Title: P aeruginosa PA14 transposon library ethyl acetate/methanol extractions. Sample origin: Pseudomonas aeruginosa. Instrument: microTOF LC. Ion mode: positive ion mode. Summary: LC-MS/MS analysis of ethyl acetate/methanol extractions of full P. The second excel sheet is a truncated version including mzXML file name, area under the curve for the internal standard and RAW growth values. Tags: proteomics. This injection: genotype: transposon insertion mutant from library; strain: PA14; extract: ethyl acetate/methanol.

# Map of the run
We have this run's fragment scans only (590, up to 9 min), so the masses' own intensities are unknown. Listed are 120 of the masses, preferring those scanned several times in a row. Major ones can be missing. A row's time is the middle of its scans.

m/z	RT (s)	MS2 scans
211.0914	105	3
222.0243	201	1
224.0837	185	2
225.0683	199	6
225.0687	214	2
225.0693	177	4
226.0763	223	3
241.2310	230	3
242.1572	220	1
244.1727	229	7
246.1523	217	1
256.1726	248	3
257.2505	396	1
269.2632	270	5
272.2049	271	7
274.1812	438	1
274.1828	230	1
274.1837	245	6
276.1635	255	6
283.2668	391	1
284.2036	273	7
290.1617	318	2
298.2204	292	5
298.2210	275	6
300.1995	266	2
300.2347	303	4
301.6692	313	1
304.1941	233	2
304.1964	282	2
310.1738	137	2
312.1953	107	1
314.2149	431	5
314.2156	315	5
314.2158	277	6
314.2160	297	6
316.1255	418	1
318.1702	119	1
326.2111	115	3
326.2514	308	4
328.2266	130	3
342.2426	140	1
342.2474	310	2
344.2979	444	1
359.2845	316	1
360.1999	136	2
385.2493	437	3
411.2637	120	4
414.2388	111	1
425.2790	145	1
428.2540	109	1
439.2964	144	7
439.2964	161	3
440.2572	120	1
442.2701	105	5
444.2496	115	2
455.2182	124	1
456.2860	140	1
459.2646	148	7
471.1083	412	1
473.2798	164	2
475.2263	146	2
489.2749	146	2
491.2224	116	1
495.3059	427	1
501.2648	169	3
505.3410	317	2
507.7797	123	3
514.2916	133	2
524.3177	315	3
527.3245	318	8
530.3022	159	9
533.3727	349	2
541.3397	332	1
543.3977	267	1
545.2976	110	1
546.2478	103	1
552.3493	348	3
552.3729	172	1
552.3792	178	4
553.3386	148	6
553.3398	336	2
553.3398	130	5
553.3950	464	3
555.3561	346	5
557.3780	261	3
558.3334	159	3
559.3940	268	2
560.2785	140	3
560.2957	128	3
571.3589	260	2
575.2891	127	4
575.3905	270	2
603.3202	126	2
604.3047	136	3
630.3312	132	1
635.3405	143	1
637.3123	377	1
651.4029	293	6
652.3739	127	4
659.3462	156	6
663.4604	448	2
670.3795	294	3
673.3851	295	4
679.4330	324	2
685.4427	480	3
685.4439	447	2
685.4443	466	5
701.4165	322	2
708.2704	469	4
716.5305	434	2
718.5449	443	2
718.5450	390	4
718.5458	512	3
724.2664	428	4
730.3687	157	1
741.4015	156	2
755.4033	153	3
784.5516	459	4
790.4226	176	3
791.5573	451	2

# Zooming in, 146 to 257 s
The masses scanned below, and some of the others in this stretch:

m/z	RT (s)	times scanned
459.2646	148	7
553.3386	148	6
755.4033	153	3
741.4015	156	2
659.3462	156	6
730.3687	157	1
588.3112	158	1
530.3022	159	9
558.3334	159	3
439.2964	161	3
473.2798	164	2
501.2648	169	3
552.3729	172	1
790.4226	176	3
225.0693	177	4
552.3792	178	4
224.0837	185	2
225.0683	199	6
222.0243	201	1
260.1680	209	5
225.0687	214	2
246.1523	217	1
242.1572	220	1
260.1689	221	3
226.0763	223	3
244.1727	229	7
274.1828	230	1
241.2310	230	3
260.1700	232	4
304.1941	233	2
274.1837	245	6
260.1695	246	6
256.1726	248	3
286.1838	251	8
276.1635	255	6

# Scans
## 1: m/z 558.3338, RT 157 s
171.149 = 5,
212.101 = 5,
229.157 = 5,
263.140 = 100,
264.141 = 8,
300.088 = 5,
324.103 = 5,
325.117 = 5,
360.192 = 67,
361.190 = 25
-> Likely CC(C)C(N)C(=O)NC(C(=O)N1CCCC1C(=O)N1CCCC1C(=O)NC(Cc1ccccc1)C(=O)O)C(C)C or a close isomer (C29H43N5O6, [M+H]+). Class: Polypeptides. A better scan would help confirm this.
Assigned peaks:
  m/z 171.149 C9H19N2O+
  m/z 360.192 C19H26N3O4+ loss of C10H18N2O2
  m/z 361.190 C18H25N4O4+ loss of C11H19NO2

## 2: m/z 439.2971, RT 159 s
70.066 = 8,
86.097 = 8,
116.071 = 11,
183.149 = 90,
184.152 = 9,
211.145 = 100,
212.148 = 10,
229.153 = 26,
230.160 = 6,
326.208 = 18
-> C22H39N4O5+; most likely C22H38N4O5 as [M+H]+. No structure assigned. A better scan would help confirm this.
Assigned peaks:
  m/z 70.066 C4H8N+
  m/z 86.097 C5H12N+
  m/z 116.071 C5H10NO2+
  m/z 183.149 C10H19N2O+
  m/z 211.145 C11H19N2O2+
  m/z 229.153 C11H21N2O3+

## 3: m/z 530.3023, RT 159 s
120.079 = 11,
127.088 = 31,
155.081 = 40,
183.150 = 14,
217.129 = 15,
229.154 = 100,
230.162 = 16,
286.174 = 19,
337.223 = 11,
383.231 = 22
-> Tentatively CCC(C)C(NC(=O)C1CCCN1C(=O)CNC(=O)C1CCCN1C(=O)C(N)Cc1ccccc1)C(=O)O or a related isomer (C27H39N5O6, [M+H]+). Class: Polypeptides. A better scan would help confirm this.
Assigned peaks:
  m/z 120.079 C8H10N+
  m/z 127.088 C6H11N2O+
  m/z 155.081 C7H11N2O2+
  m/z 183.150 C10H19N2O+
  m/z 217.129 C8H17N4O3+
  m/z 229.154 C11H21N2O3+
  m/z 230.162 C9H20N5O2+
  m/z 337.223 C17H29N4O3+ loss of C10H11NO3
Possible structures for C27H39N5O6 [M+H]+ (probability):
  CCC(C)C(NC(=O)C1CCCN1C(=O)CNC(=O)C1CCCN1C(=O)C(N)Cc1ccccc1)C(=O)O (33%)
  CC(C)CC(NC(=O)C1CCCN1C(=O)CNC(=O)C1CCCN1C(=O)C(N)Cc1ccccc1)C(=O)O (in silico) (7%)
  CCC(C)C(NC(=O)C1CCCN1C(=O)C(Cc1ccccc1)NC(=O)C1CCCN1C(=O)CN)C(=O)O (3%)
  none of these (57%)

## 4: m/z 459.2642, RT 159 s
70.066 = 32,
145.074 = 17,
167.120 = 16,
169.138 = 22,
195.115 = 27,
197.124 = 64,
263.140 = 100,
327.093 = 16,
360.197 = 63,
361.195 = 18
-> C24H35N4O5+; most likely C24H34N4O5 as [M+H]+. No structure assigned. A better scan would help confirm this.
Assigned peaks:
  m/z 70.066 C4H8N+
  m/z 145.074 C9H9N2+
  m/z 167.120 C9H15N2O+
  m/z 197.124 C5H17N4O4+
  m/z 361.195 C23H25N2O2+
Possible structures for C24H34N4O5 [M+H]+ (probability):
  CC(C)C(N)C(=O)N1CCCC1C(=O)N1CCCC1C(=O)NC(Cc1ccccc1)C(=O)O (in silico) (9%)
  CC(C)C(NC(=O)C1CCCN1)C(=O)N1CCCC1C(=O)NC(Cc1ccccc1)C(=O)O (in silico) (4%)
  CC(C)C(N)C(=O)N1CCCC1C(=O)NC(Cc1ccccc1)C(=O)N1CCCC1C(=O)O (in silico) (3%)
  none of these (84%)

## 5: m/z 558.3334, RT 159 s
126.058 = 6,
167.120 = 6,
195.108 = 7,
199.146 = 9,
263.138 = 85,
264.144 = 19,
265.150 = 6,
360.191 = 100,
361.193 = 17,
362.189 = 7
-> Tentatively CC(C)C(N)C(=O)NC(C(=O)N1CCCC1C(=O)N1CCCC1C(=O)NC(Cc1ccccc1)C(=O)O)C(C)C or a related isomer (C29H43N5O6, [M+H]+). Class: Polypeptides.
Assigned peaks:
  m/z 195.108 C5H15N4O4+
  m/z 263.138 C14H19N2O3+
  m/z 265.150 C9H21N4O5+

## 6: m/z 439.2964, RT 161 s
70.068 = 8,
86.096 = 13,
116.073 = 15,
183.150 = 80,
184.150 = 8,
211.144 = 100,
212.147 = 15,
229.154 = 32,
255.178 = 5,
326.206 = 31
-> Tentative composition C22H39N4O5+. A better scan would help confirm this.
Assigned peaks:
  m/z 86.096 C5H12N+
  m/z 183.150 C10H19N2O+
  m/z 211.144 C11H19N2O2+
  m/z 229.154 C11H21N2O3+
  m/z 326.206 C16H28N3O4+ loss of C6H11NO

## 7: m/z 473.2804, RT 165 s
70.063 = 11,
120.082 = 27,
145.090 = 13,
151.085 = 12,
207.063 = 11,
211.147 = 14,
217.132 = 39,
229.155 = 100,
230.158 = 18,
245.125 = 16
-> C25H37N4O5+; most likely C25H36N4O5 as [M+H]+. No structure assigned. Class: Polypeptides. A better scan would help confirm this.
Assigned peaks:
  m/z 70.063 C4H8N+
  m/z 120.082 C8H10N+
  m/z 151.085 C8H11N2O+
  m/z 211.147 C16H19+
  m/z 217.132 C13H17N2O+
  m/z 229.155 C11H21N2O3+
  m/z 245.125 C9H17N4O4+
Possible structures for C25H36N4O5 [M+H]+ (probability):
  CCC(C)C(NC(=O)C1CCCN1C(=O)C(Cc1ccccc1)NC(=O)C1CCCN1)C(=O)O (in silico) (15%)
  CC(C)CC(NC(=O)C1CCCN1C(=O)C(Cc1ccccc1)NC(=O)C1CCCN1)C(=O)O (in silico) (3%)
  none of these (82%)

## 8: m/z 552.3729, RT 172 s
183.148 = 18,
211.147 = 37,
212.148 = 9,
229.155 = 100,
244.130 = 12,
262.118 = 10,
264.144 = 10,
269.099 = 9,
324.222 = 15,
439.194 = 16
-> C28H50N5O6+; most likely C28H49N5O6 as [M+H]+. No structure assigned. A better scan would help confirm this.
Assigned peaks:
  m/z 211.147 C16H19+
  m/z 229.155 C11H21N2O3+
  m/z 262.118 C13H16N3O3+
  m/z 269.099 C20H13O+
  m/z 324.222 C12H30N5O5+
Possible structures for C28H49N5O6 [M+H]+ (probability):
  CCC(C)C(N)C(=O)N1CCCC1C(=O)NC(C(=O)N1CCCC1C(=O)NC(C(=O)O)C(C)CC)C(C)CC (in silico) (11%)
  CC(C)CC(N)C(=O)N1CCCC1C(=O)NC(CC(C)C)C(=O)N1CCCC1C(=O)NC(CC(C)C)C(=O)O (4%)
  none of these (85%)

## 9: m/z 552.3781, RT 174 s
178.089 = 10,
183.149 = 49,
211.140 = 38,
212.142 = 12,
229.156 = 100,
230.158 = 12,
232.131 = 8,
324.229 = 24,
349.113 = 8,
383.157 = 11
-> Tentative composition C28H50N5O6+.
Assigned peaks:
  m/z 183.149 C10H19N2O+
  m/z 211.140 C6H19N4O4+
  m/z 324.229 C17H30N3O3+
Possible structures for C28H49N5O6 [M+H]+ (probability):
  CCC(C)C(N)C(=O)N1CCCC1C(=O)NC(C(=O)N1CCCC1C(=O)NC(C(=O)O)C(C)CC)C(C)CC (in silico) (13%)
  none of these (87%)

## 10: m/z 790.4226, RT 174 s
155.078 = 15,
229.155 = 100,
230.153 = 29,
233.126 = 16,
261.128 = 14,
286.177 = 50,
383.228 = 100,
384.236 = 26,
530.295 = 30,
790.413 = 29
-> C41H56N7O9+; most likely C41H55N7O9 as [M+H]+. No structure assigned. A better scan would help confirm this.
Assigned peaks:
  m/z 229.155 C11H21N2O3+
  m/z 230.153 C15H20NO+
  m/z 790.413 C41H56N7O9+ (precursor)
Possible structures for C41H55N7O9 [M+H]+ (probability):
  CCC(C)C(NC(=O)C1CCCN1C(=O)CNC(=O)C1CCCN1C(=O)C(Cc1ccccc1)NC(=O)C1CCCN1C(=O)C(N)Cc1ccc(O)cc1)C(=O)O (38%)
  none of these (62%)

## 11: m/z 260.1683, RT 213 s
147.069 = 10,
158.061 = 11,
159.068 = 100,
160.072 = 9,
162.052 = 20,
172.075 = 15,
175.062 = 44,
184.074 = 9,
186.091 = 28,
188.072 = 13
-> Reads as calcium adduct ion (CaC15H26N+).

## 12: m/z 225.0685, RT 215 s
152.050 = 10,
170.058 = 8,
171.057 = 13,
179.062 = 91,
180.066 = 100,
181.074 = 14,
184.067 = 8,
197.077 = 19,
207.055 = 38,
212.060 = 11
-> phenazine-1-carboxylic acid, O=C(O)c1cccc2nc3ccccc3nc12; C13H8N2O2, [M+H]+. No standard was run. Class: Diazanaphthalenes.
Assigned peaks:
  m/z 152.050 C11H6N+ loss of C2H3NO2
  m/z 171.057 C10H7N2O+ loss of C3H2O
  m/z 179.062 C12H7N2+ loss of CH2O2
  m/z 181.074 C12H9N2+ loss of CO2
  m/z 207.055 C13H7N2O+ loss of H2O
Possible structures for C13H8N2O2 [M+H]+ (probability):
  phenazine-1-carboxylic acid, O=C(O)c1cccc2nc3ccccc3nc12 (95%)
  none of these (5%)

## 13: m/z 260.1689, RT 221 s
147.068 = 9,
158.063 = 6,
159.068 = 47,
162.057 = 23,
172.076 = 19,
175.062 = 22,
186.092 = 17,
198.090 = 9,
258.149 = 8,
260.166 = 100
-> Reads as calcium adduct ion (CaC15H26N+).

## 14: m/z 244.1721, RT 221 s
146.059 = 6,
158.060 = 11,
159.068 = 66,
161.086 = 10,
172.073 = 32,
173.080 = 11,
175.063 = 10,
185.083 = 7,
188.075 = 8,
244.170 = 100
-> HHQ, CCCCCCCc1cc(=O)c2ccccc2[nH]1; C16H21NO, [M+H]+. No standard was run.

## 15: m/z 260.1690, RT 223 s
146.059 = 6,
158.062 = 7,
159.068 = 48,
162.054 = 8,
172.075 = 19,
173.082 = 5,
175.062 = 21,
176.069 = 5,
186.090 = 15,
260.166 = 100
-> Reads as calcium adduct ion (CaC15H26N+).

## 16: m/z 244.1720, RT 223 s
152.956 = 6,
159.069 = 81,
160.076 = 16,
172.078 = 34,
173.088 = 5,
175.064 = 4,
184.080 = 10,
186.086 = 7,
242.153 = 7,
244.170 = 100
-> [M+H]+ of C16H21NO, probably HHQ, CCCCCCCc1cc(=O)c2ccccc2[nH]1. Class: Quinolines and derivatives. A better scan would help confirm this.
Assigned peaks:
  m/z 160.076 C10H10NO+ loss of C6H12
  m/z 244.170 C16H22NO+ (precursor)
Possible structures for C16H21NO [M+H]+ (probability):
  HHQ, CCCCCCCc1cc(=O)c2ccccc2[nH]1 (88%)
  none of these (12%)

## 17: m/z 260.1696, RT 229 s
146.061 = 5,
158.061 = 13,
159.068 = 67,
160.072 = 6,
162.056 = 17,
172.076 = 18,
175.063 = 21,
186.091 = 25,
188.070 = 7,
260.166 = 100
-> Reads as calcium adduct ion (CaC15H26N+).

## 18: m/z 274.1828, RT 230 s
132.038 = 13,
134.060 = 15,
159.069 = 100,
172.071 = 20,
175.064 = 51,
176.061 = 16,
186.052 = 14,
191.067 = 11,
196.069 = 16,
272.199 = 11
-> Tentative composition C17H24NO2+.
Assigned peaks:
  m/z 134.060 C8H8NO+ loss of C9H16O
Possible structures for C17H23NO2 [M+H]+ (probability):
  2-(8-hydroxyoctyl)-1H-quinolin-4-one, O=c1cc(CCCCCCCCO)[nH]c2ccccc12 (10%)
  2-heptyl-1-methoxy-4(1H)-quinolinone, CCCCCCCc1cc(=O)c2ccccc2n1OC (4%)
  none of these (86%)

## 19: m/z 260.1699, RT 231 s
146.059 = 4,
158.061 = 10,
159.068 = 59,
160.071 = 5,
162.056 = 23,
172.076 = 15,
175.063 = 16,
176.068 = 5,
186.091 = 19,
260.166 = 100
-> Reads as calcium adduct ion (CaC15H26N+).

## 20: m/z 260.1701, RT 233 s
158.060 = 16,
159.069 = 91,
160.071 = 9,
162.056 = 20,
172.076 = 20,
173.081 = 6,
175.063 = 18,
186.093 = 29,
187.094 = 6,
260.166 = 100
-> Reads as calcium adduct ion (CaC15H26N+).

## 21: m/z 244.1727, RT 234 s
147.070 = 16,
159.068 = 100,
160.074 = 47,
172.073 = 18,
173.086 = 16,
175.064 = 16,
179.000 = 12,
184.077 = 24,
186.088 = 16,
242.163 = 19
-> Tentative composition C16H22NO+. A better scan would help confirm this.
Assigned peaks:
  m/z 160.074 C10H10NO+ loss of C6H12

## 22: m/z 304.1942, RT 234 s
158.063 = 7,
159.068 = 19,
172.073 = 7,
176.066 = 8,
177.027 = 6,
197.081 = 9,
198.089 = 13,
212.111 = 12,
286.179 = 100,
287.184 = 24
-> Tentative composition C18H26NO3+.
Assigned peaks:
  m/z 286.179 C18H24NO2+ loss of H2O

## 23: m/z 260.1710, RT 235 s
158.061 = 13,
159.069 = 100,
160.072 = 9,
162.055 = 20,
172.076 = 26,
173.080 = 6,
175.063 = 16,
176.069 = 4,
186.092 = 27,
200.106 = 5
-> Reads as calcium adduct ion (CaC15H26N+).

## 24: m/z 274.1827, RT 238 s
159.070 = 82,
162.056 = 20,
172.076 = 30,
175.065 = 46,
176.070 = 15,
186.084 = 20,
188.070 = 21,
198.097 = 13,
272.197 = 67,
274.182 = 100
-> Tentative composition C17H24NO2+. A better scan would help confirm this.

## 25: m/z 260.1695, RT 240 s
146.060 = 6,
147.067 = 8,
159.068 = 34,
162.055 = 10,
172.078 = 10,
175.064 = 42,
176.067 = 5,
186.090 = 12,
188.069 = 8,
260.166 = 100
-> Reads as calcium adduct ion (CaC15H26N+).

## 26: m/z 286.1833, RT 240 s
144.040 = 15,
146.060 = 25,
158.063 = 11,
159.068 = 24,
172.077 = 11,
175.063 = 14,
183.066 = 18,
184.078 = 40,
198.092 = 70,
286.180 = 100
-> [M+H]+ of C18H23NO2; best candidate, uncertain: 1-hydroxy-2-(non-1-en-1-yl)quinolin-4-one, CCCCCCCC=Cc1cc(=O)c2ccccc2n1O. Class: Quinolines and derivatives.
Assigned peaks:
  m/z 146.060 C9H8NO+ loss of C9H16O
  m/z 172.077 C11H10NO+ loss of C7H14O
  m/z 198.092 C13H12NO+ loss of C5H12O
  m/z 286.180 C18H24NO2+ (precursor)
Possible structures for C18H23NO2 [M+H]+ (probability):
  1-hydroxy-2-(non-1-en-1-yl)quinolin-4-one, CCCCCCCC=Cc1cc(=O)c2ccccc2n1O (54%)
  CCCCCC=CCc1c(C)c(O)c2ccccc2[n+]1[O-] (17%)
  none of these (29%)

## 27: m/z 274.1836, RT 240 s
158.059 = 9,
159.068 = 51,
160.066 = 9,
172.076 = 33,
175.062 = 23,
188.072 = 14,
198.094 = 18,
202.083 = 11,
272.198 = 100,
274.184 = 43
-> Reads as calcium adduct ion (CaC16H28N+).

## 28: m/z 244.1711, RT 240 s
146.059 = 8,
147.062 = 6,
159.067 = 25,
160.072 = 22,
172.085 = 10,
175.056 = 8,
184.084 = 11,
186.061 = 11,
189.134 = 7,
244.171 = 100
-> Tentative composition C16H22NO+. A better scan would help confirm this.

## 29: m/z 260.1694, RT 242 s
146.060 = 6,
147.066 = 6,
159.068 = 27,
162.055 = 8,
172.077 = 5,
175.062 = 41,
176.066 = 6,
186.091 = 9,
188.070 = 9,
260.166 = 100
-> Reads as calcium adduct ion (CaC15H26N+).

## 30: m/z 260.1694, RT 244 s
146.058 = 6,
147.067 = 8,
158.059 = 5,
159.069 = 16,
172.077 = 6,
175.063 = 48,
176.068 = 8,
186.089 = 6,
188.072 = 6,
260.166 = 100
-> Reads as calcium adduct ion (CaC15H26N+).

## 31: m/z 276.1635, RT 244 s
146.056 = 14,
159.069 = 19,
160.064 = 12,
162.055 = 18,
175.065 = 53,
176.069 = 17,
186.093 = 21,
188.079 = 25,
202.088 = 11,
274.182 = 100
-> Reads as calcium adduct ion (CaC15H26NO+). A better scan would help confirm this.

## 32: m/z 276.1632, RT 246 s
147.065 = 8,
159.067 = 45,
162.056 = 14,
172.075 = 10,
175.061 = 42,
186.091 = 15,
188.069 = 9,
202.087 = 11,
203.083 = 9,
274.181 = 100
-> Tentative composition C16H22NO3+. A better scan would help confirm this.
Assigned peaks:
  m/z 162.056 C9H8NO2+ loss of C7H14O
  m/z 172.075 C11H10NO+ loss of C5H12O2
  m/z 186.091 C12H12NO+ loss of C4H10O2
  m/z 188.069 C11H10NO2+ loss of C5H12O
  m/z 202.087 C12H12NO2+ loss of C4H10O

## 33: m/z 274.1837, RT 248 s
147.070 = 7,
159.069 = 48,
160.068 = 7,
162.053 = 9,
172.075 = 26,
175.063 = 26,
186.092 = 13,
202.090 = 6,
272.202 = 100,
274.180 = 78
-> C17H24NO2+; most likely C17H23NO2 as [M+H]+. No structure assigned. Class: Quinolines and derivatives.
Assigned peaks:
  m/z 172.075 C11H10NO+ loss of C6H14O
  m/z 186.092 C12H12NO+ loss of C5H12O
  m/z 274.180 C17H24NO2+ (precursor)
Possible structures for C17H23NO2 [M+H]+ (probability):
  1-hydroxy-2-octylquinolin-4-one, CCCCCCCCc1cc(=O)c2ccccc2n1O (11%)
  3-hydroxy-2-octyl-1H-quinolin-4-one, CCCCCCCCc1nc2ccccc2c(O)c1O (in silico) (11%)
  2-heptyl-1-methoxy-4(1H)-quinolinone, CCCCCCCc1cc(=O)c2ccccc2n1OC (7%)
  CCCCCCCc1[nH]c2ccccc2c(=O)c1OC (in silico) (3%)
  none of these (68%)

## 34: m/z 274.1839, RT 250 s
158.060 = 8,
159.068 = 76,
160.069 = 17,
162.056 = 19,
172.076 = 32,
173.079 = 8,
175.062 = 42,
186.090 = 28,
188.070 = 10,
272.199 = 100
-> Reads as calcium adduct ion (CaC16H28N+).

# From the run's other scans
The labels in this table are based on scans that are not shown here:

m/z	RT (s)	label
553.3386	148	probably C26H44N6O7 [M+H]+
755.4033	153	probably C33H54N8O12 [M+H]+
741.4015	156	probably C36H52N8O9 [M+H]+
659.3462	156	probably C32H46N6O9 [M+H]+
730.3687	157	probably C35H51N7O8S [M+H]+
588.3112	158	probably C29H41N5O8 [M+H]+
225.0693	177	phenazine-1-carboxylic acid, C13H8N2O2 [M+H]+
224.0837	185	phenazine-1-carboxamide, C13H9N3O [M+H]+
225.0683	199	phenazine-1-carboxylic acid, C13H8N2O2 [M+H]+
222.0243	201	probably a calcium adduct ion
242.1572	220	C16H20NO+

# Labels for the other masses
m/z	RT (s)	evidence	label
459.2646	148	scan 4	probably C24H34N4O5 [M+H]+
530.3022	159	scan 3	tentatively CCC(C)C(NC(=O)C1CCCN1C(=O)CNC(=O)C1CCCN1C(=O)C(N)Cc1ccccc1)C(=O)O or an isomer, C27H39N5O6 [M+H]+
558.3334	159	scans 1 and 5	likely CC(C)C(N)C(=O)NC(C(=O)N1CCCC1C(=O)N1CCCC1C(=O)NC(Cc1ccccc1)C(=O)O)C(C)C or an isomer, C29H43N5O6 [M+H]+
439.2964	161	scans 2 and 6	probably C22H38N4O5 [M+H]+
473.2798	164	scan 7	probably C25H36N4O5 [M+H]+
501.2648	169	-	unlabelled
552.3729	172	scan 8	probably C28H49N5O6 [M+H]+
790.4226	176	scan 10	probably C41H55N7O9 [M+H]+
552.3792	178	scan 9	tentatively C28H50N5O6+
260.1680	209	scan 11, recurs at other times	probably a calcium adduct ion (perhaps background, or a peak's tail)
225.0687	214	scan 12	phenazine-1-carboxylic acid, C13H8N2O2 [M+H]+
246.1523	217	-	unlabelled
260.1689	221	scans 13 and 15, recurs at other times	probably a calcium adduct ion (perhaps background, or a peak's tail)
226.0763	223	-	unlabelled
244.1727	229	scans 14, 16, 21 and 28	likely HHQ, C16H21NO [M+H]+
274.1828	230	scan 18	tentatively C17H24NO2+
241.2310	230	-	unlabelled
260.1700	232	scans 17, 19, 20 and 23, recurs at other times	probably a calcium adduct ion (perhaps background, or a peak's tail)
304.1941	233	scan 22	tentatively C18H26NO3+
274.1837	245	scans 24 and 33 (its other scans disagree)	probably C17H23NO2 [M+H]+
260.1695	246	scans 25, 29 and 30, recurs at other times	probably a calcium adduct ion (perhaps background, or a peak's tail)
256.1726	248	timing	probably [M+H-H2O]+ of the molecule that gives 274.1837 (C17H23NO2)
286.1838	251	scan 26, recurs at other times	tentatively 1-hydroxy-2-(non-1-en-1-yl)quinolin-4-one, C18H23NO2 [M+H]+ (perhaps background, or a peak's tail)
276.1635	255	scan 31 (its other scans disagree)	probably a calcium adduct ion

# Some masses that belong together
- At 245 s, 2 masses probably come from one molecule, C17H23NO2: 274.1837 [M+H]+ and 256.1726 [M+H-H2O]+.